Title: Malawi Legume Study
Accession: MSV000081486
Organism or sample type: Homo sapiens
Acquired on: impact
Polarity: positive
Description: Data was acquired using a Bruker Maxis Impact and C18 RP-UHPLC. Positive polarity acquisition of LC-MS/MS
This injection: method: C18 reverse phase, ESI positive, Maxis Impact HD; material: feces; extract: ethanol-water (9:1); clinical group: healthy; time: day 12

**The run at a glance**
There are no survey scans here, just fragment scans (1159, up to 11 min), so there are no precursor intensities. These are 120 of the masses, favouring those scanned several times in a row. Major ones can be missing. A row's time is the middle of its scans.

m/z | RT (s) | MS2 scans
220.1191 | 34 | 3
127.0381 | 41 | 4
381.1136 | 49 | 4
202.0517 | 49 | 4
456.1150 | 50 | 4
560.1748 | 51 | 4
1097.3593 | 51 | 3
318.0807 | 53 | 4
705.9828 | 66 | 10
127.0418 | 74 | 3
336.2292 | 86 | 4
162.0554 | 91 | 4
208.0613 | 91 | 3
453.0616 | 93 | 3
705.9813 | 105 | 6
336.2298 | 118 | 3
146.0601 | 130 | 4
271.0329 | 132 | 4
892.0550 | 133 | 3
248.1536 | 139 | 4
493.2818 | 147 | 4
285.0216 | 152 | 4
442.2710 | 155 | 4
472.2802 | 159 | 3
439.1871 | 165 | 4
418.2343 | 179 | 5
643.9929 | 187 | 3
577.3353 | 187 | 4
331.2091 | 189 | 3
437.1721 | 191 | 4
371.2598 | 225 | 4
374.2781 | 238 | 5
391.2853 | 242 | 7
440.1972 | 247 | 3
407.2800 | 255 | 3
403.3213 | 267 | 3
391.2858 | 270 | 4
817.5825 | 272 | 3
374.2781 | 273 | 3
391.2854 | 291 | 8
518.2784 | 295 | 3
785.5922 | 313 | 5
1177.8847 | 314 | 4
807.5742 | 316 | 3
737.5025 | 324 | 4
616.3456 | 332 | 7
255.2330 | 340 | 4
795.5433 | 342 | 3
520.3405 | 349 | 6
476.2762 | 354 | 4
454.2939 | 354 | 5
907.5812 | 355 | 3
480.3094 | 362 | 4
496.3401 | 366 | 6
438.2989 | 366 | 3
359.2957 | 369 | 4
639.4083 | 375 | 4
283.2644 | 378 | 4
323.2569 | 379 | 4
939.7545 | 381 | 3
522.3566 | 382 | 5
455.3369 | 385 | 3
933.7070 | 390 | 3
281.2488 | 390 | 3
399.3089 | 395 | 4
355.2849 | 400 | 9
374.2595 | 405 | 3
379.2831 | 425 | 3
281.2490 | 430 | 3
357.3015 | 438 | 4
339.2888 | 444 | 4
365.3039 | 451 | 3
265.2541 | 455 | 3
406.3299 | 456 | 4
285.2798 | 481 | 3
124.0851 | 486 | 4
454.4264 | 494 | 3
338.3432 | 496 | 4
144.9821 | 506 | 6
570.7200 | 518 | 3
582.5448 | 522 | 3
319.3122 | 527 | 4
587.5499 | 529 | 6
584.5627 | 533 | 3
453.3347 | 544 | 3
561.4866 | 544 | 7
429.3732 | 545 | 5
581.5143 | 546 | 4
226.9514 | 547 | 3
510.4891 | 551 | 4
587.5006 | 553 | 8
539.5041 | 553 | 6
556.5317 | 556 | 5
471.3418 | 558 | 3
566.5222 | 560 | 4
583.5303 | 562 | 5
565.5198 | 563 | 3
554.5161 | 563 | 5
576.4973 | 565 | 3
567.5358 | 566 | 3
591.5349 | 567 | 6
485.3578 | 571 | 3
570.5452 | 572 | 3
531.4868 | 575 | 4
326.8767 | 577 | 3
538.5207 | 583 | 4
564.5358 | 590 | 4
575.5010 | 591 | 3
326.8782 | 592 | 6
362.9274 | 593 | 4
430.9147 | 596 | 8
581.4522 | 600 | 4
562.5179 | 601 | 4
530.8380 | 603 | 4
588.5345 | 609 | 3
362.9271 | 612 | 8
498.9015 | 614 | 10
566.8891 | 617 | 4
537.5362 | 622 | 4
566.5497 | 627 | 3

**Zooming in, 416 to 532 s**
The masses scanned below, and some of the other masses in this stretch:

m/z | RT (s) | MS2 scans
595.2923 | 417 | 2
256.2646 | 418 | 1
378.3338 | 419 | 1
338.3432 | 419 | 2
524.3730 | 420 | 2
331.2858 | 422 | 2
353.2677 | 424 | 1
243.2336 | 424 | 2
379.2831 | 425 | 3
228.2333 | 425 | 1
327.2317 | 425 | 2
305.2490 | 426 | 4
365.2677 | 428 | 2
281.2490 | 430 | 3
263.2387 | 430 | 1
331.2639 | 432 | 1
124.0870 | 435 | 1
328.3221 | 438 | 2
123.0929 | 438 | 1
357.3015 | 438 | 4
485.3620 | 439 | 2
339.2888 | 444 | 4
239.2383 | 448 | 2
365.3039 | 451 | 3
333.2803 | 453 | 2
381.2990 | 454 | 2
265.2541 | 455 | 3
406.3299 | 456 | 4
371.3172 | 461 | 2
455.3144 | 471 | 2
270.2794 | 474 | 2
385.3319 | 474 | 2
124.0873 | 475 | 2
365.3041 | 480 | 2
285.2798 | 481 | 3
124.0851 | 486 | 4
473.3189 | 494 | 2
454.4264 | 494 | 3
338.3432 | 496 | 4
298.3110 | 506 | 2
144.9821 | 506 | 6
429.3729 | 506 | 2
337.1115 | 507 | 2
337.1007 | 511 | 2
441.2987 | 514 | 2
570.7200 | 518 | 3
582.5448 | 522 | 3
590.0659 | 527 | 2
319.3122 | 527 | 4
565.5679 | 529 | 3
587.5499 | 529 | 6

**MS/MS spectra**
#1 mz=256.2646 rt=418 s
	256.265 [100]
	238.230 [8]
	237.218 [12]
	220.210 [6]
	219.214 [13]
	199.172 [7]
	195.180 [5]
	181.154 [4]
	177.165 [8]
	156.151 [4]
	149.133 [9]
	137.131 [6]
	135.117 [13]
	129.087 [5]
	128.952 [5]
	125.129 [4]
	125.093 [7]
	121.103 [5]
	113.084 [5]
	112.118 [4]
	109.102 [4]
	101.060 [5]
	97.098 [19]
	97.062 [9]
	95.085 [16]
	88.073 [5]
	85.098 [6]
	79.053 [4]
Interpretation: Ion formula C16H34NO+; adduct and structure open. This scan alone may not settle the call.

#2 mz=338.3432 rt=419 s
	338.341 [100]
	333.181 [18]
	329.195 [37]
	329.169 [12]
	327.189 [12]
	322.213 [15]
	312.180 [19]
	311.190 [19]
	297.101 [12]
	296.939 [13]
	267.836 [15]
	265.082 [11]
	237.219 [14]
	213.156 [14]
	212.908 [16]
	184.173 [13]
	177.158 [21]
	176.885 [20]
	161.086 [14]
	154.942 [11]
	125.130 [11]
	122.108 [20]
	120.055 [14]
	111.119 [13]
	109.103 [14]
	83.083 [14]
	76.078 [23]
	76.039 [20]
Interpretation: Ion formula probably C22H44NO+. This scan alone may not settle the call.

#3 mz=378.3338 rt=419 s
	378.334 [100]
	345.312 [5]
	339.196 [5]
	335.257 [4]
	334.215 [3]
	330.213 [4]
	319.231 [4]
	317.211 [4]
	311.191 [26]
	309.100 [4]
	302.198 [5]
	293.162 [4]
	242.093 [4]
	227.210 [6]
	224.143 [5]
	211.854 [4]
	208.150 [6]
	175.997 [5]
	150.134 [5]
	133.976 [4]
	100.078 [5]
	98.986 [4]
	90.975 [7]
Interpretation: Ion formula probably C22H45NNaO2+. This ion alone may not settle the call.

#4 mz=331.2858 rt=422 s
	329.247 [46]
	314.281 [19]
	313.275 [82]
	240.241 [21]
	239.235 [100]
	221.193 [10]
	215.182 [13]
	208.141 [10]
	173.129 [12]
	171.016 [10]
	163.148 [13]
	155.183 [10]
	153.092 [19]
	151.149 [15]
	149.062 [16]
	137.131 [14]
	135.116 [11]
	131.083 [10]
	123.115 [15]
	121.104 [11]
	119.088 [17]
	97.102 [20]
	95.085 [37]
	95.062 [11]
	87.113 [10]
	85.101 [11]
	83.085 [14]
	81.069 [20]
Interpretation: A weak lead: MG 16:0, C19H38O4, [M+H]+. (p = 0.62).
Peaks:
81.069: C6H9+
83.085: C6H11+
85.101: C6H13+
95.085: C7H11+
97.102: C7H13+
123.115: C9H15+
135.116: C10H15+
151.149: C11H19+
153.092: C9H13O2+
163.148: C12H19+
215.182: C16H23+
239.235: C16H31O+ loss of C3H8O3
313.275: C19H37O3+ loss of H2O

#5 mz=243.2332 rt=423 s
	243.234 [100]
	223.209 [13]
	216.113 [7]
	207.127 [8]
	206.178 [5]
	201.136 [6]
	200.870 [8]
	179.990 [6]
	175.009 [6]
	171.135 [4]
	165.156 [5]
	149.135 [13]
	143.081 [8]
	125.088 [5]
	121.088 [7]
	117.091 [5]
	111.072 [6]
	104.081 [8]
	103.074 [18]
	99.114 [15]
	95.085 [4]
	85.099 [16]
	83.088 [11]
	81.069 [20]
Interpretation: C15H31O2+; most likely C15H30O2 as [M+H]+. No structure assigned.

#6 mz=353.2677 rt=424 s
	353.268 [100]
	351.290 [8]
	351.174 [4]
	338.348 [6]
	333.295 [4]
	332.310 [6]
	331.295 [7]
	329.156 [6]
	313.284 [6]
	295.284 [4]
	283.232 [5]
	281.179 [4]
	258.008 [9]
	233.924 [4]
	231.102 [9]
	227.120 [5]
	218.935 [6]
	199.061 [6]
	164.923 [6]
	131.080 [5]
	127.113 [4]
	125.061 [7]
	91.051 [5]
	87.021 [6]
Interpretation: Appears at about the same time as scan 4, and the two masses fit one molecule, C19H38O4, as [M+H]+ there and [M+Na]+ here. From this scan alone: Ion formula probably C21H37O4+. This scan alone may not settle the call.

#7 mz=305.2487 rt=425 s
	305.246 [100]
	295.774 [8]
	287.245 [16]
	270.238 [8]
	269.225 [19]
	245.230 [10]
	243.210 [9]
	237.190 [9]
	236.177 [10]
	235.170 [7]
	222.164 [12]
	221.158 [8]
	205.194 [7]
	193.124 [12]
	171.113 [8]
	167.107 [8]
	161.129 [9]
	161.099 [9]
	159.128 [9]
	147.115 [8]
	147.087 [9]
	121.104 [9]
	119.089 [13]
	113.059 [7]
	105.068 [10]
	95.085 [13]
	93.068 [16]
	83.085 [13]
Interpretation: Ion formula probably C20H33O2+.

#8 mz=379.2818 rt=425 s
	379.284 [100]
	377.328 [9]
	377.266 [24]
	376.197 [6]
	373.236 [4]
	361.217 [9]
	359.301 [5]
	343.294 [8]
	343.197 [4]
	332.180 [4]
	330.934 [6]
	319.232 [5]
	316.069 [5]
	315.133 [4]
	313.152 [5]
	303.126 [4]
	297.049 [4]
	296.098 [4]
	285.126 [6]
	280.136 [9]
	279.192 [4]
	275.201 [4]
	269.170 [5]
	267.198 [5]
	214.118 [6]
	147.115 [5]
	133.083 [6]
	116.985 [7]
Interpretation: Ion formula probably C23H39O4+. This scan alone may not settle the call.

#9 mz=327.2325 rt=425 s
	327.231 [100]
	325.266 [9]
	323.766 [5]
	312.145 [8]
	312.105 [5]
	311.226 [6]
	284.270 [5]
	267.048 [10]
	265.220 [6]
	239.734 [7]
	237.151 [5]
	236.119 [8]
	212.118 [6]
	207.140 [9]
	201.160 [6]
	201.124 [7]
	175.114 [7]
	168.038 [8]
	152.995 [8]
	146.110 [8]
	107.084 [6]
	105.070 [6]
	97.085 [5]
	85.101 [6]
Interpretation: Ion formula probably C22H31O2+. This scan alone may not settle the call.

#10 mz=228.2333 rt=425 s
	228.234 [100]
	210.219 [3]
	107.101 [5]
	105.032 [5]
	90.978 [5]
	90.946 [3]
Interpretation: Ion formula probably C14H30NO+. This scan alone may not settle the call.

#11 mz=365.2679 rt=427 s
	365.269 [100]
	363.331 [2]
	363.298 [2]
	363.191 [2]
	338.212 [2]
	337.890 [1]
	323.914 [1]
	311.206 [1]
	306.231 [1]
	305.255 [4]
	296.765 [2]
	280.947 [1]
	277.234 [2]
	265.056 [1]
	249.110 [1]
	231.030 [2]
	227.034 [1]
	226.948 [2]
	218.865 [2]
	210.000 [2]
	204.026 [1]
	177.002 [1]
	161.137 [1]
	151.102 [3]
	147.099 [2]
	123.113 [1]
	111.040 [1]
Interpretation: Ion formula probably C22H37O4+. This scan alone may not settle the call.

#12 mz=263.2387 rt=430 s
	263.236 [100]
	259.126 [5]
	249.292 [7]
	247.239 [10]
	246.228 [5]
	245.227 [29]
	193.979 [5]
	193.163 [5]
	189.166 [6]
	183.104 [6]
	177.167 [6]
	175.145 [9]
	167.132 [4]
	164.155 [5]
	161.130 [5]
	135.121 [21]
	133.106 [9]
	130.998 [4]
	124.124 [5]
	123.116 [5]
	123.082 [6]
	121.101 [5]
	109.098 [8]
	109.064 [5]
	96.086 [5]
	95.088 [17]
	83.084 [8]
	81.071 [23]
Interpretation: Ion formula C18H31O+; adduct and structure open.

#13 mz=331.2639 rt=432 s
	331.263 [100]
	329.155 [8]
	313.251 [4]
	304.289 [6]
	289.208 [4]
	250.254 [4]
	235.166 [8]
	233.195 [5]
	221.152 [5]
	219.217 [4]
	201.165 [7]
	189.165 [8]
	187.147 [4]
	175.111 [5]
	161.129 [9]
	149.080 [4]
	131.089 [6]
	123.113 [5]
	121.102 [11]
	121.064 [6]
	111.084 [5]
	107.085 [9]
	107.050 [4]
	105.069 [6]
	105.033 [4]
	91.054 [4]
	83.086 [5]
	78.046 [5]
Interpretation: A weak lead: FA 22:5, C22H34O2, [M+H]+.

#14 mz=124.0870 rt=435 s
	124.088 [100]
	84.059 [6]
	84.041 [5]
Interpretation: Ion formula C6H10N3+; adduct and structure open. This scan alone may not settle the call.

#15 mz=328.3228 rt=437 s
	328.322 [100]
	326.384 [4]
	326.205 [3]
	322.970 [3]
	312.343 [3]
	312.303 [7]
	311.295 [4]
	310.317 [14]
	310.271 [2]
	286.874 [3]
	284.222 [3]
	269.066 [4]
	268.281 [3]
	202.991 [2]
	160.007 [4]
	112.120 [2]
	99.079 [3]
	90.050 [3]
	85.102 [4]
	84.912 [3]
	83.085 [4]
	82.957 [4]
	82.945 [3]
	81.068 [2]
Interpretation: Ion formula probably C20H42NO2+.

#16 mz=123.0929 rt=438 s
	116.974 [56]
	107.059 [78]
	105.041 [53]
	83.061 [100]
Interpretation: Ion formula probably C7H11N2+. (p = 0.55).
Peaks:
83.061: C4H7N2+ loss of C3H4
107.059: C6H7N2+ loss of CH4

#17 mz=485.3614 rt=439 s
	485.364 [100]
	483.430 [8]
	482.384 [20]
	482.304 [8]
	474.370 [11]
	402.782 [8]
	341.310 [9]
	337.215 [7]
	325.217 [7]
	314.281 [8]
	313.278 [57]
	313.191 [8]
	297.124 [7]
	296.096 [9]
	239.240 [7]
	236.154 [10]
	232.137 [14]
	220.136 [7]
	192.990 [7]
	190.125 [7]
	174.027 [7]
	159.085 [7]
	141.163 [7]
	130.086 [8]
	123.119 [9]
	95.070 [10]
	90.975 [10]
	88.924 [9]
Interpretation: Ion formula probably C31H49O4+. This scan alone may not settle the call.

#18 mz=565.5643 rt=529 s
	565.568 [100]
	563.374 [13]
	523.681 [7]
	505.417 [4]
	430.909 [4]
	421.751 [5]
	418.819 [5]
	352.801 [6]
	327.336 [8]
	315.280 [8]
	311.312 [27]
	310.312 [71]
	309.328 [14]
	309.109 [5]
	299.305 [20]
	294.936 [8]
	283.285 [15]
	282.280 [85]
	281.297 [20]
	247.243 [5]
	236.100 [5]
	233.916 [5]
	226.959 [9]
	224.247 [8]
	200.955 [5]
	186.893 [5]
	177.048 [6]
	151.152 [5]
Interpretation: [M+H]+ of C36H72N2O2; probably N-[2-(hexadecanoylamino)ethyl]octadecanamide, CCCCCCCCCCCCCCCCCC(=O)NCCNC(=O)CCCCCCCCCCCCCCC or a near isomer. (p = 0.74).
Peaks:
247.243: C18H31+
281.297: C18H37N2+
282.280: C18H36NO+
299.305: C18H39N2O+
309.328: C20H41N2+
310.312: C20H40NO+
327.336: C20H43N2O+
565.568: precursor

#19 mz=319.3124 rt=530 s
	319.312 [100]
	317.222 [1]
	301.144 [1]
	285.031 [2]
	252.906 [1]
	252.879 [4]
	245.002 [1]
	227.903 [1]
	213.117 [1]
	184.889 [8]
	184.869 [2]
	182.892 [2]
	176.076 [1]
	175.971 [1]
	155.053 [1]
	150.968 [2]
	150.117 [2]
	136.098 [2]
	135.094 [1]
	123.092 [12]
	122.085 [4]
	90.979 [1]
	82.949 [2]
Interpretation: Ion formula probably C21H39N2+. This scan alone may not settle the call.

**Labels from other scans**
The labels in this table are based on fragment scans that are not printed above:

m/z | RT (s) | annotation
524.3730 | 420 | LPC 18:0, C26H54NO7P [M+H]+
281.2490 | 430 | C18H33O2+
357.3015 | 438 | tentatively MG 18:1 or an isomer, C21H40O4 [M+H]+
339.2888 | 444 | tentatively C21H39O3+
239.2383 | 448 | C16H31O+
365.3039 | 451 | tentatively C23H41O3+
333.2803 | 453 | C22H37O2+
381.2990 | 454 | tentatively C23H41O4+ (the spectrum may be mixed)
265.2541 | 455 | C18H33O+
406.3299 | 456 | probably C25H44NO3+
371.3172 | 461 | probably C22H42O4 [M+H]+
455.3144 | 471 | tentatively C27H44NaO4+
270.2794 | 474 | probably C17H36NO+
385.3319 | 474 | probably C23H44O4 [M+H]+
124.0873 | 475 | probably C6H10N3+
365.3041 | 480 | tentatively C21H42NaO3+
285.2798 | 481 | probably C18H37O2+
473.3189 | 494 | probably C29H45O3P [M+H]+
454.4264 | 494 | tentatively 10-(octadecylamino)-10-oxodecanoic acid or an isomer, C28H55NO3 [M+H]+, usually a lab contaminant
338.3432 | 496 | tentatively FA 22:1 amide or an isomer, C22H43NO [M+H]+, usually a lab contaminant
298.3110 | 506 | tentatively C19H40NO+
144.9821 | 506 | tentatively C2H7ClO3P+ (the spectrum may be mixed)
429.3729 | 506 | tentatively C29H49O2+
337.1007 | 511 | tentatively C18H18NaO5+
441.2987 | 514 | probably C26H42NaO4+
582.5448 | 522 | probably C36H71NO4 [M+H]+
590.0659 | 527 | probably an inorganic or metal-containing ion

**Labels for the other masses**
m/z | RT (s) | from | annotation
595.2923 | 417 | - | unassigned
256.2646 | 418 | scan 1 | probably C16H34NO+
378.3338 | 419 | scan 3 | tentatively C22H45NNaO2+
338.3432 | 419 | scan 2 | tentatively C22H44NO+
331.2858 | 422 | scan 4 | tentatively MG 16:0, C19H38O4 [M+H]+
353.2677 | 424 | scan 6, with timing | tentatively C21H37O4+, though it may just be [M+Na]+ of the molecule that gives 331.2858 (tentatively MG 16:0)
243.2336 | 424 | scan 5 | probably C15H30O2 [M+H]+
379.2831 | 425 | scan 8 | tentatively C23H39O4+
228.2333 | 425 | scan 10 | tentatively C14H30NO+
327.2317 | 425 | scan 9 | tentatively C22H31O2+
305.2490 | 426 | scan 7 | tentatively C20H33O2+
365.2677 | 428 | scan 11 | tentatively C22H37O4+
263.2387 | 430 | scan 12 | probably C18H31O+
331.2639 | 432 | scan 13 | tentatively FA 22:5, C22H34O2 [M+H]+
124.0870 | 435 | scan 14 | probably C6H10N3+
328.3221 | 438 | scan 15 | tentatively C20H42NO2+
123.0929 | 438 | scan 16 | tentatively C7H11N2+
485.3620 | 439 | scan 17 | tentatively C31H49O4+
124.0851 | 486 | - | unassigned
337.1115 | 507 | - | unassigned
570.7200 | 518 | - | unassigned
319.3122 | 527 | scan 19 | tentatively C21H39N2+
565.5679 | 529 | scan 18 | likely N-[2-(hexadecanoylamino)ethyl]octadecanamide or an isomer, C36H72N2O2 [M+H]+, usually a lab contaminant
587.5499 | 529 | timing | probably [M+Na]+ of the molecule that gives 565.5679 (likely N-[2-(hexadecanoylamino)ethyl]octadecanamide or an isomer), usually a lab contaminant

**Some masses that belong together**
- At 529 s, 2 masses probably come from one molecule, likely N-[2-(hexadecanoylamino)ethyl]octadecanamide or an isomer (C36H72N2O2), usually a lab contaminant: 565.5679 [M+H]+ and 587.5499 [M+Na]+.